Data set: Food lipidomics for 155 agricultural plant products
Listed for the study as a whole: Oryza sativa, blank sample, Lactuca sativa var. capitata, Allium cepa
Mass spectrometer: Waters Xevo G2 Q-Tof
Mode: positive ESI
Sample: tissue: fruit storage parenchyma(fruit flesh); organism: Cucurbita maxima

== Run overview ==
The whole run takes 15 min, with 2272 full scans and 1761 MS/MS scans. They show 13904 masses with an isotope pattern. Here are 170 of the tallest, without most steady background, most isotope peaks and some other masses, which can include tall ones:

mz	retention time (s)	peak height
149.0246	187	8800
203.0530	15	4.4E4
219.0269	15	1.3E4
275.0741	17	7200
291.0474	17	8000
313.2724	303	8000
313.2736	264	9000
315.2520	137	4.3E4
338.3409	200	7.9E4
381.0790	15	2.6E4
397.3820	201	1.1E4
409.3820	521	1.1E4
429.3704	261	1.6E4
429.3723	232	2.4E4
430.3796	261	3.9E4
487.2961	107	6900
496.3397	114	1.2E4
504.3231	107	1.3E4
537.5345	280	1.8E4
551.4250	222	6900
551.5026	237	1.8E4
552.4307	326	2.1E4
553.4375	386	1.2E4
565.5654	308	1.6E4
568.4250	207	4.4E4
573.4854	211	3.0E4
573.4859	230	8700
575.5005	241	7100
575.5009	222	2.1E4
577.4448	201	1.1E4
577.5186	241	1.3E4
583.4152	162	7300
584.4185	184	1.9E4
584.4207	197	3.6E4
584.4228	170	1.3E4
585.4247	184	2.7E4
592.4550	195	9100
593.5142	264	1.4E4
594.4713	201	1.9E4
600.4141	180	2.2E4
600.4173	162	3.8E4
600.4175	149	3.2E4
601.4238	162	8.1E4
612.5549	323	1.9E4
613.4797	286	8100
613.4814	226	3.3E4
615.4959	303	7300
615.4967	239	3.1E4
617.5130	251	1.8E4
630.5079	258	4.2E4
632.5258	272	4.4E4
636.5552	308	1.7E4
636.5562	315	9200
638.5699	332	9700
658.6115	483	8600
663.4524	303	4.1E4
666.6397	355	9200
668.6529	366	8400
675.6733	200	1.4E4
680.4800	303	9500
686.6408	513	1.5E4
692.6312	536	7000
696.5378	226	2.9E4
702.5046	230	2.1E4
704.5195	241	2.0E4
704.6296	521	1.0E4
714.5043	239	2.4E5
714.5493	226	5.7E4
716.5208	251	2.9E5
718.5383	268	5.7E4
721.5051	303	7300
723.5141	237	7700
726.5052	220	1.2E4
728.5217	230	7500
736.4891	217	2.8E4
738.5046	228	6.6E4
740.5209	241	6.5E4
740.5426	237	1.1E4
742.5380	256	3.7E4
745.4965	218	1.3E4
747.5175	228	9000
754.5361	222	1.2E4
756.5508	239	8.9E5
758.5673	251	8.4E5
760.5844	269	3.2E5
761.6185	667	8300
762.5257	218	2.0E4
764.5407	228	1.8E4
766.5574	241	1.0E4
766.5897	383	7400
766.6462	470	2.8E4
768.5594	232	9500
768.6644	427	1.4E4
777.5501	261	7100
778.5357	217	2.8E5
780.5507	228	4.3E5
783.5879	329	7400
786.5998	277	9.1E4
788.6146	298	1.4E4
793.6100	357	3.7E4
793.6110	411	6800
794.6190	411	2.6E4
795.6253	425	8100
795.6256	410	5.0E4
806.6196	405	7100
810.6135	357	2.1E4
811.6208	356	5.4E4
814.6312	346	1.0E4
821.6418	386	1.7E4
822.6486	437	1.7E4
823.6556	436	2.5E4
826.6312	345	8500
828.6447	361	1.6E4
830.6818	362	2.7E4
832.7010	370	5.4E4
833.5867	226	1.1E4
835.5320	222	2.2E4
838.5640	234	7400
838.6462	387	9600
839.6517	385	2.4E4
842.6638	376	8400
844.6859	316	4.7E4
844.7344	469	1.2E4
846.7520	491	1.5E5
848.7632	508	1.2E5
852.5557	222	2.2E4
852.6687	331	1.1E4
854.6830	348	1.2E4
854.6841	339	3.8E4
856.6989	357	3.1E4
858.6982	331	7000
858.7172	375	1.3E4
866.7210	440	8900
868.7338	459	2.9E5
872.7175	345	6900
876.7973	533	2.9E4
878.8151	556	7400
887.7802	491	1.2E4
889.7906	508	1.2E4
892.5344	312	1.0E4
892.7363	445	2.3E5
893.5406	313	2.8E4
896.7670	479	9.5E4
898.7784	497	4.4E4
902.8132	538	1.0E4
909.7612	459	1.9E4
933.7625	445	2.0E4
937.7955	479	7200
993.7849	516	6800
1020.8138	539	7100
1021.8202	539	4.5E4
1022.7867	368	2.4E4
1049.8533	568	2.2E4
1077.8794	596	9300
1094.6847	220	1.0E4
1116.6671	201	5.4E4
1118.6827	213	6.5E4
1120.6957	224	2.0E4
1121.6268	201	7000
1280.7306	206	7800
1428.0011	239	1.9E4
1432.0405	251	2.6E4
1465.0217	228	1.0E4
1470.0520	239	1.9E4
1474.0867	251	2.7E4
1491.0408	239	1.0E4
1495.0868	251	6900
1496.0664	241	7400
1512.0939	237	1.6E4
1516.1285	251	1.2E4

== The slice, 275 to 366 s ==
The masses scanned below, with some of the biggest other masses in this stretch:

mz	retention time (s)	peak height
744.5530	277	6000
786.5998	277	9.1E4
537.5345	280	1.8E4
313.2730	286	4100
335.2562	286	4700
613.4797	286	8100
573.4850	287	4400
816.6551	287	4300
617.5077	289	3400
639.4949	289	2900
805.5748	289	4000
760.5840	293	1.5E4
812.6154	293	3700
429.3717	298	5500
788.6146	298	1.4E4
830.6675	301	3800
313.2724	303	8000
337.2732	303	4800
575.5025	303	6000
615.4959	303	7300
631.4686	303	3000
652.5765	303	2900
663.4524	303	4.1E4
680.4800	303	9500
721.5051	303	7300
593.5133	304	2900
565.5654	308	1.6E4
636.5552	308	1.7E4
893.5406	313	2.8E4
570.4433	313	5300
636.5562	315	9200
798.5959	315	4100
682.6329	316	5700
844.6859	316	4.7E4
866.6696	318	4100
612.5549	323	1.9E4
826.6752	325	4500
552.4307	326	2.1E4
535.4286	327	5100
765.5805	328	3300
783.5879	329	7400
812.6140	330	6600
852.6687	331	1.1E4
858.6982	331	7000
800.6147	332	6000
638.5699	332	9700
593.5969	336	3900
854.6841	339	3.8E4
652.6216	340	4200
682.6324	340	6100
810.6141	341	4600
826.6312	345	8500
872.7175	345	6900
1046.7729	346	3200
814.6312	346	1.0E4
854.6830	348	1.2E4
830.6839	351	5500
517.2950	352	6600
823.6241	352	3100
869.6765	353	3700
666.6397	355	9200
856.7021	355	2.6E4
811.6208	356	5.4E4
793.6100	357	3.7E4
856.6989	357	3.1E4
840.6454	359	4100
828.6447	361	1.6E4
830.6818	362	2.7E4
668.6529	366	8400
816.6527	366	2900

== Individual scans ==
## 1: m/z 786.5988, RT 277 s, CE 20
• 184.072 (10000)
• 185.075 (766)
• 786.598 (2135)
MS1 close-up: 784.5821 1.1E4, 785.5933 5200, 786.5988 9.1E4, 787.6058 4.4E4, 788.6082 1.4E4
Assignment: Composition C44H85NO8P+; not identified further. Confidence 1.00. Class: Glycerophospholipids.
Fragment ions:
  786.598: C44H85NO8P+ precursor
  184.072: C5H15NO4P+

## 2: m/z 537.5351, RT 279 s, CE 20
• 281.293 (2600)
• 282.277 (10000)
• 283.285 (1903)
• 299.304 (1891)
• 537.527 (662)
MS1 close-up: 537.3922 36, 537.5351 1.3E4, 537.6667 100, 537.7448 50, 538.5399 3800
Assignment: Composition C34H69N2O2+; not identified further.

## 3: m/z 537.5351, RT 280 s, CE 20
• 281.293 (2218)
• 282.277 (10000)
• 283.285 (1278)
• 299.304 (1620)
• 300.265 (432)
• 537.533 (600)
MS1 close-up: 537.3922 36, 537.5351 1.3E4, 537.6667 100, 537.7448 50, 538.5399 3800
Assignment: Tentatively N-[2-(hexadecanoylamino)ethyl]hexadecanamide, CCCCCCCCCCCCCCCC(=O)NCCNC(=O)CCCCCCCCCCCCCCC or a related isomer (C34H68N2O2, [M+H]+). Confidence 0.68. Class: Fatty Acyls.
Fragment ions:
  537.533: C34H69N2O2+ precursor
  299.304: C18H39N2O+
  282.277: C18H36NO+
  281.293: C18H37N2+

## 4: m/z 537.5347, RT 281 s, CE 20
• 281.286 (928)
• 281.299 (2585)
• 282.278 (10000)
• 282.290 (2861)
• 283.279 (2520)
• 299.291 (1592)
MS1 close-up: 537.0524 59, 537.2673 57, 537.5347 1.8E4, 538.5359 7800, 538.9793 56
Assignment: Ion C34H69N2O2+, likely [M+H]+ of C34H68N2O2; structure open. Confidence 0.97. Class: Fatty Acyls.
Chance of each structure for C34H68N2O2 [M+H]+:
  N-[2-(hexadecanoylamino)ethyl]hexadecanamide, CCCCCCCCCCCCCCCC(=O)NCCNC(=O)CCCCCCCCCCCCCCC: 0.49
  2-hexyl-N-[2-(2-hexyldecanoylamino)ethyl]decanamide, CCCCCCCCC(CCCCCC)C(=O)NCCNC(=O)C(CCCCCC)CCCCCCCC: 0.03
  something else: 0.48
Fragment ions:
  282.278: C18H36NO+

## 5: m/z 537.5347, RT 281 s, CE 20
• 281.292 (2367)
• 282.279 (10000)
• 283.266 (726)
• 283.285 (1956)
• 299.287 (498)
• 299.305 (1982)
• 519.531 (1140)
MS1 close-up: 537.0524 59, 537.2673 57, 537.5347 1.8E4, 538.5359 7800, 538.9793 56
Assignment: Tentatively N-[2-(hexadecanoylamino)ethyl]hexadecanamide, CCCCCCCCCCCCCCCC(=O)NCCNC(=O)CCCCCCCCCCCCCCC or a related isomer (C34H68N2O2, [M+H]+). Confidence 0.67. Class: Fatty Acyls.
Fragment ions:
  299.305: C18H39N2O+
  282.279: C18H36NO+

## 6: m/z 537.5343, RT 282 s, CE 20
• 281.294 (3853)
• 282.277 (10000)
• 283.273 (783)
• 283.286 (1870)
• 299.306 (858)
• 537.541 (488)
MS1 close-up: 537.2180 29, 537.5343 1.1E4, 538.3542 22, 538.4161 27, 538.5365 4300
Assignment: Tentatively N-[2-(hexadecanoylamino)ethyl]hexadecanamide, CCCCCCCCCCCCCCCC(=O)NCCNC(=O)CCCCCCCCCCCCCCC or a related isomer (C34H68N2O2, [M+H]+). Confidence 0.67. Class: Fatty Acyls.
Fragment ions:
  537.541: C34H69N2O2+ precursor
  299.306: C18H39N2O+
  283.273: C17H35N2O+
  282.277: C18H36NO+
  281.294: C18H37N2+

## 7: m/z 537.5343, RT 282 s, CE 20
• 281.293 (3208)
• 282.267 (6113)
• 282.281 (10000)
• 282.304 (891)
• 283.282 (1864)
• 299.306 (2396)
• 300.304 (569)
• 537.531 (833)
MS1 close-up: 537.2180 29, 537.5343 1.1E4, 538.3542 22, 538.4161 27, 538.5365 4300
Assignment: Tentative composition C34H69N2O2+. Confidence 0.65.
Chance of each structure for C34H68N2O2 [M+H]+:
  N-[2-(hexadecanoylamino)ethyl]hexadecanamide, CCCCCCCCCCCCCCCC(=O)NCCNC(=O)CCCCCCCCCCCCCCC: 0.30
  2-hexyl-N-[2-(2-hexyldecanoylamino)ethyl]decanamide, CCCCCCCCC(CCCCCC)C(=O)NCCNC(=O)C(CCCCCC)CCCCCCCC: 0.05
  something else: 0.65
Fragment ions:
  537.531: C34H69N2O2+ precursor
  299.306: C18H39N2O+
  282.281: C18H36NO+

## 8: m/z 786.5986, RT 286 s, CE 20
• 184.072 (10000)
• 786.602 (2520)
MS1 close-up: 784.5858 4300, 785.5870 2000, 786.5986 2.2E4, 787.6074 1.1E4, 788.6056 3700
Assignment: Tentative composition C44H85NO8P+. Confidence 0.86. Class: Glycerophospholipids.
Fragment ions:
  786.602: C44H85NO8P+ precursor
  184.072: C5H15NO4P+

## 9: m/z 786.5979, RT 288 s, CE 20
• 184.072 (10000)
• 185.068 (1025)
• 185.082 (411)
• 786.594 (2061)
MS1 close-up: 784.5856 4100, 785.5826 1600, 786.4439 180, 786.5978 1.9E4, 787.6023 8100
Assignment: Tentative composition C44H85NO8P+. Confidence 0.86. Class: Glycerophospholipids.
Fragment ions:
  786.594: C44H85NO8P+ precursor
  185.082: C9H13O4+
  184.072: C5H15NO4P+

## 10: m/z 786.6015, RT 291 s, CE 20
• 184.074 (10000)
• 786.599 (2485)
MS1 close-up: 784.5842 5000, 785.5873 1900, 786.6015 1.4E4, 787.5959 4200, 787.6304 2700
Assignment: Tentative composition C44H85NO8P+. Confidence 0.87. Class: Glycerophospholipids.
Fragment ions:
  786.599: C44H85NO8P+ precursor
  184.074: C5H15NO4P+

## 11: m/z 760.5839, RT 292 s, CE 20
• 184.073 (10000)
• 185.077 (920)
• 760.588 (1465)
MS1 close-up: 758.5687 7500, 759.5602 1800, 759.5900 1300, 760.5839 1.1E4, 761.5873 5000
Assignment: Ion C42H83NO8P+, likely [M+H]+ of C42H82NO8P; structure open. Confidence 0.88. Class: Glycerophospholipids.
Fragment ions:
  760.588: C42H83NO8P+ precursor
  184.073: C5H15NO4P+

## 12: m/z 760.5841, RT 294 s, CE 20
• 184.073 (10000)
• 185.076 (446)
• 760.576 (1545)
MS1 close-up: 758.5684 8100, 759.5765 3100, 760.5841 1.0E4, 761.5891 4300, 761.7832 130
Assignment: Ion C42H83NO8P+, likely [M+H]+ of C42H82NO8P; structure open. Confidence 0.88. Class: Glycerophospholipids.
Fragment ions:
  184.073: C5H15NO4P+

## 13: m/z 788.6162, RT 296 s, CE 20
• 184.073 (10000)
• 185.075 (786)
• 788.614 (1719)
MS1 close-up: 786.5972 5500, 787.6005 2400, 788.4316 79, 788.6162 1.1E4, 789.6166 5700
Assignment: Likely the lipid PC 36:1 (C44H86NO8P, [M+H]+). Confidence 0.85.
Fragment ions:
  788.614: C44H87NO8P+ precursor
  184.073: C5H15NO4P+

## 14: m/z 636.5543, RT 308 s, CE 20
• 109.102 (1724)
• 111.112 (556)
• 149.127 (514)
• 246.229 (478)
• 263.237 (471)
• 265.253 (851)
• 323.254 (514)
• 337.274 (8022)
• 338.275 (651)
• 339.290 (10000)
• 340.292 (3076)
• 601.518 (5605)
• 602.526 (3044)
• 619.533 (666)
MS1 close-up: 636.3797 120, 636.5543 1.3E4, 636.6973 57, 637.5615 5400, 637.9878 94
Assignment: DG 18:1_18:2, C39H70O5, [M+NH4]+; diacylglycerol by its class-specific fragments. Chain lengths come from the fragments; sn-positions and double-bond positions are open.
Fragment ions:
  619.533: C39H71O5+
  601.518: C39H69O4+
  339.290: C21H39O3+
  337.274: C21H37O3+
  265.253: C18H33O+
  263.237: C18H31O+
  109.102: C8H13+

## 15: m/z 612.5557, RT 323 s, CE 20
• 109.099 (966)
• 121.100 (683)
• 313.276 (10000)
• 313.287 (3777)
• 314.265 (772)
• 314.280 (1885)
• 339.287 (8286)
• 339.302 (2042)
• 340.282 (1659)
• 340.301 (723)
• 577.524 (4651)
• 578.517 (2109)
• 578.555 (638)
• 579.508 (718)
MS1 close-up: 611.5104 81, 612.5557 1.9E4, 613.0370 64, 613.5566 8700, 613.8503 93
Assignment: Composition C37H74NO5+; not identified further. Confidence 1.00. Class: Glycerolipids.
Fragment ions:
  578.517: C36H68NO4+
  340.282: C20H38NO3+
  339.287: C21H39O3+
  313.287: C23H37+

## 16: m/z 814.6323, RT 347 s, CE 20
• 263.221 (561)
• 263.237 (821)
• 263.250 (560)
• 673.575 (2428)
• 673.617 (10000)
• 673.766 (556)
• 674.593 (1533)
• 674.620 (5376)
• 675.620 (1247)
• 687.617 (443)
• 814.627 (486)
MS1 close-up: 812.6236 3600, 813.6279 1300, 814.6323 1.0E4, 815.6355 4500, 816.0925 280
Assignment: PE 41:2, C46H88NO8P, [M+H]+; phosphatidylethanolamine by its class-specific fragments.
Fragment ions:
  814.627: C46H89NO8P+ precursor
  674.620: C40H85NO4P+
  673.617: C44H81O4+
  673.575: C43H77O5+
  263.237: C18H31O+
  263.221: C14H31O4+

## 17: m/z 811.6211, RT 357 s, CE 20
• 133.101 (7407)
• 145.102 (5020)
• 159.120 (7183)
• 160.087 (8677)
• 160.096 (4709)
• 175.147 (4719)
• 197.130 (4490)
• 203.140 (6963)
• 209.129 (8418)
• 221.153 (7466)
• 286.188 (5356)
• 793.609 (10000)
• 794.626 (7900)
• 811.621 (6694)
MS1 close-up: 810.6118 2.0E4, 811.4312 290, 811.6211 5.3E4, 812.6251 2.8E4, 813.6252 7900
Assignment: Fragments with one fitting formula: 145.102 C11H13+. Formula: undetermined. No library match.

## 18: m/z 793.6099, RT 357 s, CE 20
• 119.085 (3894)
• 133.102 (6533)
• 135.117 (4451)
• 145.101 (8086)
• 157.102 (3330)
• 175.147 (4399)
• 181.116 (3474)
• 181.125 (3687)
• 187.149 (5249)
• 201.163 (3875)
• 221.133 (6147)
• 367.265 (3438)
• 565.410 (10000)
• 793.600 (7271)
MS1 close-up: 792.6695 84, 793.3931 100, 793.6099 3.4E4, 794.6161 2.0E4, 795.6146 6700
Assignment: Fragments with one fitting formula: 157.102 C12H13+, 145.101 C11H13+, 135.117 C10H15+, 133.102 C10H13+, 119.085 C9H11+. Formula: undetermined. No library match.

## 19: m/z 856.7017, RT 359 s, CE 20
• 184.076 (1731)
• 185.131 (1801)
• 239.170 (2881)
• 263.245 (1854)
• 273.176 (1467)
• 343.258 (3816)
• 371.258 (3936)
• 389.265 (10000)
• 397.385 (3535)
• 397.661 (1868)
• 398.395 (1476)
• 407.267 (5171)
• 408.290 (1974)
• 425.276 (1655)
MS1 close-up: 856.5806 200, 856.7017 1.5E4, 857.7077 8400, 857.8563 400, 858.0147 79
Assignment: Composition C53H94NO7+; not identified further. This scan alone may not settle the call.

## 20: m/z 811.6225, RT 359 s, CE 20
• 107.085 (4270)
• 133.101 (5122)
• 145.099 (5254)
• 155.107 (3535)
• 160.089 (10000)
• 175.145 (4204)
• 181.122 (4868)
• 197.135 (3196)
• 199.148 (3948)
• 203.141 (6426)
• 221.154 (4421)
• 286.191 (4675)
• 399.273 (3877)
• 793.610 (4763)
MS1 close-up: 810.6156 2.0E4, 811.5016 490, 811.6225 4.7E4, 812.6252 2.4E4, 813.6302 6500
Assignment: Fragments with one fitting formula: 133.101 C10H13+, 107.085 C8H11+. Formula: undetermined. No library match.

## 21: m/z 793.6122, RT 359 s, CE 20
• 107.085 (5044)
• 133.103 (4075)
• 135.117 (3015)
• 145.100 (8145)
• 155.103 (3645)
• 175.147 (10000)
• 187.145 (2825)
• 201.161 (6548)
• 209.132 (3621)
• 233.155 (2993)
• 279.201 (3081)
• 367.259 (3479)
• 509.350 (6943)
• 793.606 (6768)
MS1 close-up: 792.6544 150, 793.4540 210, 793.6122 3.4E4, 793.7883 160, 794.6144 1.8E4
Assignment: Fragments with one fitting formula: 135.117 C10H15+, 107.085 C8H11+. Formula: undetermined. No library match.

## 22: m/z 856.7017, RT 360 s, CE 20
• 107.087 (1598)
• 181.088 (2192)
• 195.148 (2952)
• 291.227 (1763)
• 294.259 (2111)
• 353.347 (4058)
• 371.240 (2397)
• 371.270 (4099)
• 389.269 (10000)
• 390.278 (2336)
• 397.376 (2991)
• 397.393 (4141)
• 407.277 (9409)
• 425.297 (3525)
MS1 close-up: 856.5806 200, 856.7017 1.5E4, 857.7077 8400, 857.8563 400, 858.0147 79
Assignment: Tentative composition C53H94NO7+. Confidence 0.53.
Fragment ions:
  407.277: C24H39O5+
  390.278: C27H36NO+
  389.269: C24H37O4+
  371.240: C27H31O+
  107.087: C8H11+

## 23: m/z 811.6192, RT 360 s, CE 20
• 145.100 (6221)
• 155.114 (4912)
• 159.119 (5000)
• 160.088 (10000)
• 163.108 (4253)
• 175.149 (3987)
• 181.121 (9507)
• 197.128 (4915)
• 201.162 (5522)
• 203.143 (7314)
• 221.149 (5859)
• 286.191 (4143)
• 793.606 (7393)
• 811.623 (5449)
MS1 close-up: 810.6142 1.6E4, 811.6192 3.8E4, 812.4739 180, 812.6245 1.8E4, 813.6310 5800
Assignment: Tentative composition C47H88O8P+. Another ion of the same compound would help confirm this. Confidence 0.58.
Fragment ions:
  811.623: C47H88O8P+ precursor
  793.606: C47H86O7P+
  203.143: C14H19O+
  181.121: C11H17O2+
  175.149: C13H19+
  145.100: C11H13+

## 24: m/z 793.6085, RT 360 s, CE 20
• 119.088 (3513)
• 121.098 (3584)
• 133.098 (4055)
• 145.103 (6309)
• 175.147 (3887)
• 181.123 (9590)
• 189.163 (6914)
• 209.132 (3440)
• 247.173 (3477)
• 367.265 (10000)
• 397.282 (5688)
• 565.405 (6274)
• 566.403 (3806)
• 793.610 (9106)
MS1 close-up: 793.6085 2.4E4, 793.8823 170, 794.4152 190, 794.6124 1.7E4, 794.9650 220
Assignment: Elutes with scan 23, which has this ion among its fragments, so it may be a piece formed before the scan. From this scan alone: Formula: undetermined. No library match.

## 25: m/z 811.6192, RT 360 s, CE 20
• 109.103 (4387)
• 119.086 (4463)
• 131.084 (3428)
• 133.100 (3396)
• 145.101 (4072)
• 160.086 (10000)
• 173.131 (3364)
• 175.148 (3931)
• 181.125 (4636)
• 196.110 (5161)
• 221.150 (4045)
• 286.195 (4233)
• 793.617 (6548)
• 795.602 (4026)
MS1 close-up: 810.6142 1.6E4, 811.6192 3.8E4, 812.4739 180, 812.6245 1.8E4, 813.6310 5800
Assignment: Tentative composition C47H88O8P+. Another ion of the same compound would help confirm this.

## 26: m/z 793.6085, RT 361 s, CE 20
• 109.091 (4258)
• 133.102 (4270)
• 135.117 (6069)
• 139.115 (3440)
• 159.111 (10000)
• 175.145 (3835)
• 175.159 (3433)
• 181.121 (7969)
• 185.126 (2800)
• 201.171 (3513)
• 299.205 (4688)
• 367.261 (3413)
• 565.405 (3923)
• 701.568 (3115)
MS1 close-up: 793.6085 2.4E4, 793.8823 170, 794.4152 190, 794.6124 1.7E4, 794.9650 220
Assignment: Elutes with scan 23, which has this ion among its fragments, so it may be a piece formed before the scan. From this scan alone: Fragments with one fitting formula: 135.117 C10H15+, 133.102 C10H13+. Formula: undetermined. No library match.

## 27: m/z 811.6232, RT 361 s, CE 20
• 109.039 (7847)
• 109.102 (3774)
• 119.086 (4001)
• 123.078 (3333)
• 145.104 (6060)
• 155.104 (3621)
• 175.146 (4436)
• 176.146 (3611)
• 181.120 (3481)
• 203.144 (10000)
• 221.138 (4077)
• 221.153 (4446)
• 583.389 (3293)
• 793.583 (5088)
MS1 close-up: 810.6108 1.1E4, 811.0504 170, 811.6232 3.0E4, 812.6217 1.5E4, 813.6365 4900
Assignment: Fragments with one fitting formula: 119.086 C9H11+, 109.102 C8H13+. Formula: undetermined. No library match.

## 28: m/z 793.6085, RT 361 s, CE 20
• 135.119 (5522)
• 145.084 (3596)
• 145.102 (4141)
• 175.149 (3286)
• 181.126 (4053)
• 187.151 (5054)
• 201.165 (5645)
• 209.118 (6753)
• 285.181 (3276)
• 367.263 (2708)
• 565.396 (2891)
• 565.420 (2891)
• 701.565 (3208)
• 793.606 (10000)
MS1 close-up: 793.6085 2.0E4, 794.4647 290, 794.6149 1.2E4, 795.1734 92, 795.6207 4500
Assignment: Comes out with scan 23, whose fragments include this mass, so it may be a piece formed before the scan. From this scan alone: Fragments with one fitting formula: 145.102 C11H13+. Formula: undetermined. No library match.

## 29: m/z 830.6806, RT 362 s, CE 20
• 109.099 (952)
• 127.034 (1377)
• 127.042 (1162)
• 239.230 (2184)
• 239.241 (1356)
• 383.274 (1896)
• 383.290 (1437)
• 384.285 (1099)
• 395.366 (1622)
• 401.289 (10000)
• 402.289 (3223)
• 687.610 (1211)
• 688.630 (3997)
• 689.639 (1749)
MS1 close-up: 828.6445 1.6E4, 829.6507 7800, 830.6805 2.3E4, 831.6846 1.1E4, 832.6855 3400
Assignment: Tentatively 16:0-Glc-Stigmasterol, CCCCCCCCCCCCCCCC(=O)OCC1OC(OC2CCC3(C)C(=CCC4C3CCC3(C)C(C(C)C=CC(CC)C(C)C)CCC43)C2)C(O)C(O)C1O or a related isomer (C51H88O7, [M+NH4]+). Confidence 0.58. Class: Steroids and steroid derivatives.
Chance of each structure for C51H88O7 [M+NH4]+:
  16:0-Glc-Stigmasterol, CCCCCCCCCCCCCCCC(=O)OCC1OC(OC2CCC3(C)C(=CCC4C3CCC3(C)C(C(C)C=CC(CC)C(C)C)CCC43)C2)C(O)C(O)C1O: 0.20
  CCCCCCCCCCCCCCCC(=O)OCC1OC(OC2CCC3(C)C(CC=C4C3CCC3(C)C4CCC3C(C)C=CC(CC)C(C)C)C2)C(O)C(O)C1O: 0.08
  C=C(C)C(CC)CCC(C)C1CCC2C3CC=C4CC(OC5OC(COC(=O)CCCCCCCCCCCCCCC)C(O)C(O)C5O)CCC4(C)C3CCC12C: 0.04
  Isofucosterol 3-O-[6-O-Hexadecanoyl-b-glucopyranoside], CC=C(CCC(C)C1CCC2C3CC=C4CC(OC5OC(COC(=O)CCCCCCCCCCCCCCC)C(O)C(O)C5O)CCC4(C)C3CCC12C)C(C)C: 0.04
  something else: 0.64
Fragment ions:
  689.639: C45H85O4+
  401.289: C22H41O6+
  395.366: C29H47+
  383.274: C29H35+

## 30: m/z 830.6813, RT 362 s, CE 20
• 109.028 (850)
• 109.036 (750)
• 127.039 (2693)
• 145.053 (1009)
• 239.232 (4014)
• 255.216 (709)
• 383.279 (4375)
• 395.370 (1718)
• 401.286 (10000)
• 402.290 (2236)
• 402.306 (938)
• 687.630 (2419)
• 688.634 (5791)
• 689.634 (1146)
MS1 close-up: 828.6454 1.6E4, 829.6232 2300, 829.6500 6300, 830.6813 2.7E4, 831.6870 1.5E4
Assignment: Composition C51H92NO7+; not identified further. Confidence 0.95. Class: Steroids and steroid derivatives.
Fragment ions:
  689.634: C41H85O7+
  688.634: C48H82NO+
  687.630: C45H83O4+
  401.286: C29H37O+
  395.370: C29H47+
  383.279: C22H39O5+
  127.039: C6H7O3+
  109.028: C6H5O2+

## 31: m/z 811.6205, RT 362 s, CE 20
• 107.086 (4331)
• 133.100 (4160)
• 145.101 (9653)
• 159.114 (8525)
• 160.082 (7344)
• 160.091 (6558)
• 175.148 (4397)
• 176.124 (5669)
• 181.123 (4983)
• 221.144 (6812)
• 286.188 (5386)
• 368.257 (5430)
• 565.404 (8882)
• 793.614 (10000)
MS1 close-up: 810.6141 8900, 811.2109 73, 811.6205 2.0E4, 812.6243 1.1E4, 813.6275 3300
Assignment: Mass differences fit H2O to 793.614. Fragments with one fitting formula: 107.086 C8H11+. Formula: undetermined. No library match.

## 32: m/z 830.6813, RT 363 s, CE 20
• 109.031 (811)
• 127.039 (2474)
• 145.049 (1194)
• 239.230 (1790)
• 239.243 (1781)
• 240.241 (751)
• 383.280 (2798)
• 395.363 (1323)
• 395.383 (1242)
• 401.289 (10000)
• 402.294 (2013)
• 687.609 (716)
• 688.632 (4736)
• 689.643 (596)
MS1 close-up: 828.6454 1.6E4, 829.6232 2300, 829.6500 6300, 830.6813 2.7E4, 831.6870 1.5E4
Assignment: Ion C51H92NO7+, likely [M+NH4]+ of C51H88O7; structure open. Confidence 0.95. Class: Steroids and steroid derivatives.
Chance of each structure for C51H88O7 [M+NH4]+:
  CCCCCCCCCCCCCCCC(=O)OCC1OC(OC2CCC3(C)C(CC=C4C3CCC3(C)C4CCC3C(C)C=CC(CC)C(C)C)C2)C(O)C(O)C1O: 0.22
  something else: 0.78
Fragment ions:
  689.643: C45H85O4+
  401.289: C22H41O6+
  383.280: C22H39O5+
  145.049: C6H9O4+
  127.039: C6H7O3+

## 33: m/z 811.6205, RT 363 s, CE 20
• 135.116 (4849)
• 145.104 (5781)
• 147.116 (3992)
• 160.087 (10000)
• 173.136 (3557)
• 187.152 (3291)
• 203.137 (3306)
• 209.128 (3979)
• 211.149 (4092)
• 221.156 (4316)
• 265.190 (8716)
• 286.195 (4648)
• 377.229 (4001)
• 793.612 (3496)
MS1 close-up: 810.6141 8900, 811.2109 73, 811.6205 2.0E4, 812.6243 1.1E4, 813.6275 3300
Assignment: Mass differences fit H2O to 793.612. Formula: undetermined. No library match.

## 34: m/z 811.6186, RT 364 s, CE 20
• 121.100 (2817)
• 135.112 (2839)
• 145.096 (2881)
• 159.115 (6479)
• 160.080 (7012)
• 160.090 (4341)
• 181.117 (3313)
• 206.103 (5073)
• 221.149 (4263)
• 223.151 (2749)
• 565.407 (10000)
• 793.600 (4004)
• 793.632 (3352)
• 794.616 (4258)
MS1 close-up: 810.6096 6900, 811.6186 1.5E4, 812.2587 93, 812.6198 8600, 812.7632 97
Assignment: Fragments with one fitting formula: 145.096 C6H13N2O2+, 135.112 C5H15N2O2+. Formula: undetermined. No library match.

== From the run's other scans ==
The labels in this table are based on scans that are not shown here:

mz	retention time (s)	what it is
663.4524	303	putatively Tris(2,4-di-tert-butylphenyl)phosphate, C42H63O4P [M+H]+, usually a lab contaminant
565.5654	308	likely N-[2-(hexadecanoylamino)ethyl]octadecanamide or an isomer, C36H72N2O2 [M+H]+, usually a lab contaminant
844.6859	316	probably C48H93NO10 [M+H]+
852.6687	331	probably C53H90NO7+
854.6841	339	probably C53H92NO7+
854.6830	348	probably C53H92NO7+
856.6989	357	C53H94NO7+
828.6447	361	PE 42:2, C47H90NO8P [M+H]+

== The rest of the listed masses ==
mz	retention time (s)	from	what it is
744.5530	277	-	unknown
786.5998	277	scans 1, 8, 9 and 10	C44H85NO8P+
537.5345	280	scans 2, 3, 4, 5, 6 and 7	tentatively N-[2-(hexadecanoylamino)ethyl]hexadecanamide or an isomer, C34H68N2O2 [M+H]+, usually a lab contaminant
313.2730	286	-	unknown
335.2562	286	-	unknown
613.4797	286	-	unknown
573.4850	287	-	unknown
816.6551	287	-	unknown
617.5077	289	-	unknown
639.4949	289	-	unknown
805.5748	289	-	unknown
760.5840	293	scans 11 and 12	probably C42H82NO8P [M+H]+
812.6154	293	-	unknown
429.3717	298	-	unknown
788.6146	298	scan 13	likely PC 36:1, C44H86NO8P [M+H]+
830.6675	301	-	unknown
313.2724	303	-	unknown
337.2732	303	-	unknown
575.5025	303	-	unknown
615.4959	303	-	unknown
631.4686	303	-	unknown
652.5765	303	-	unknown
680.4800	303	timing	probably [M+NH4]+ of the molecule that gives 663.4524 (putatively Tris(2,4-di-tert-butylphenyl)phosphate), usually a lab contaminant
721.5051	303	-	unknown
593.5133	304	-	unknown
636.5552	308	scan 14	DG 18:1_18:2, C39H70O5 [M+NH4]+
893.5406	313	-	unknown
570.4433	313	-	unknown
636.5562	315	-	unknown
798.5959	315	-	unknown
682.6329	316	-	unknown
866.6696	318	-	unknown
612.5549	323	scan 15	C37H74NO5+
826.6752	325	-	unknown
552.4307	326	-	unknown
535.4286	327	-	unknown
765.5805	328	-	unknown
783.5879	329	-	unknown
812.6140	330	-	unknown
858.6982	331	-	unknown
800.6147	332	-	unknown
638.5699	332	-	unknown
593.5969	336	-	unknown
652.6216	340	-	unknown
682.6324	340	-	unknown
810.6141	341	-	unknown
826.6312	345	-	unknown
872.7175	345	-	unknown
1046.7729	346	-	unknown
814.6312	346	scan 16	PE 41:2, C46H88NO8P [M+H]+
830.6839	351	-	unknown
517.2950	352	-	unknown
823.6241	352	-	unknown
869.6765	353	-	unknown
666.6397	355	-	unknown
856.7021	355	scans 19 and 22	probably C53H94NO7+
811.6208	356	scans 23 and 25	tentatively C47H88O8P+
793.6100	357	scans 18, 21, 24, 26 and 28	unknown
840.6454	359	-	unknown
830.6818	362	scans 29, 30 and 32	tentatively 16:0-Glc-Stigmasterol or an isomer, C51H88O7 [M+NH4]+
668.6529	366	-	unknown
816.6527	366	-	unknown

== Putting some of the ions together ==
- At 303 s, 2 masses probably come from one molecule, putatively Tris(2,4-di-tert-butylphenyl)phosphate (C42H63O4P), usually a lab contaminant: 663.4524 [M+H]+ and 680.4800 [M+NH4]+.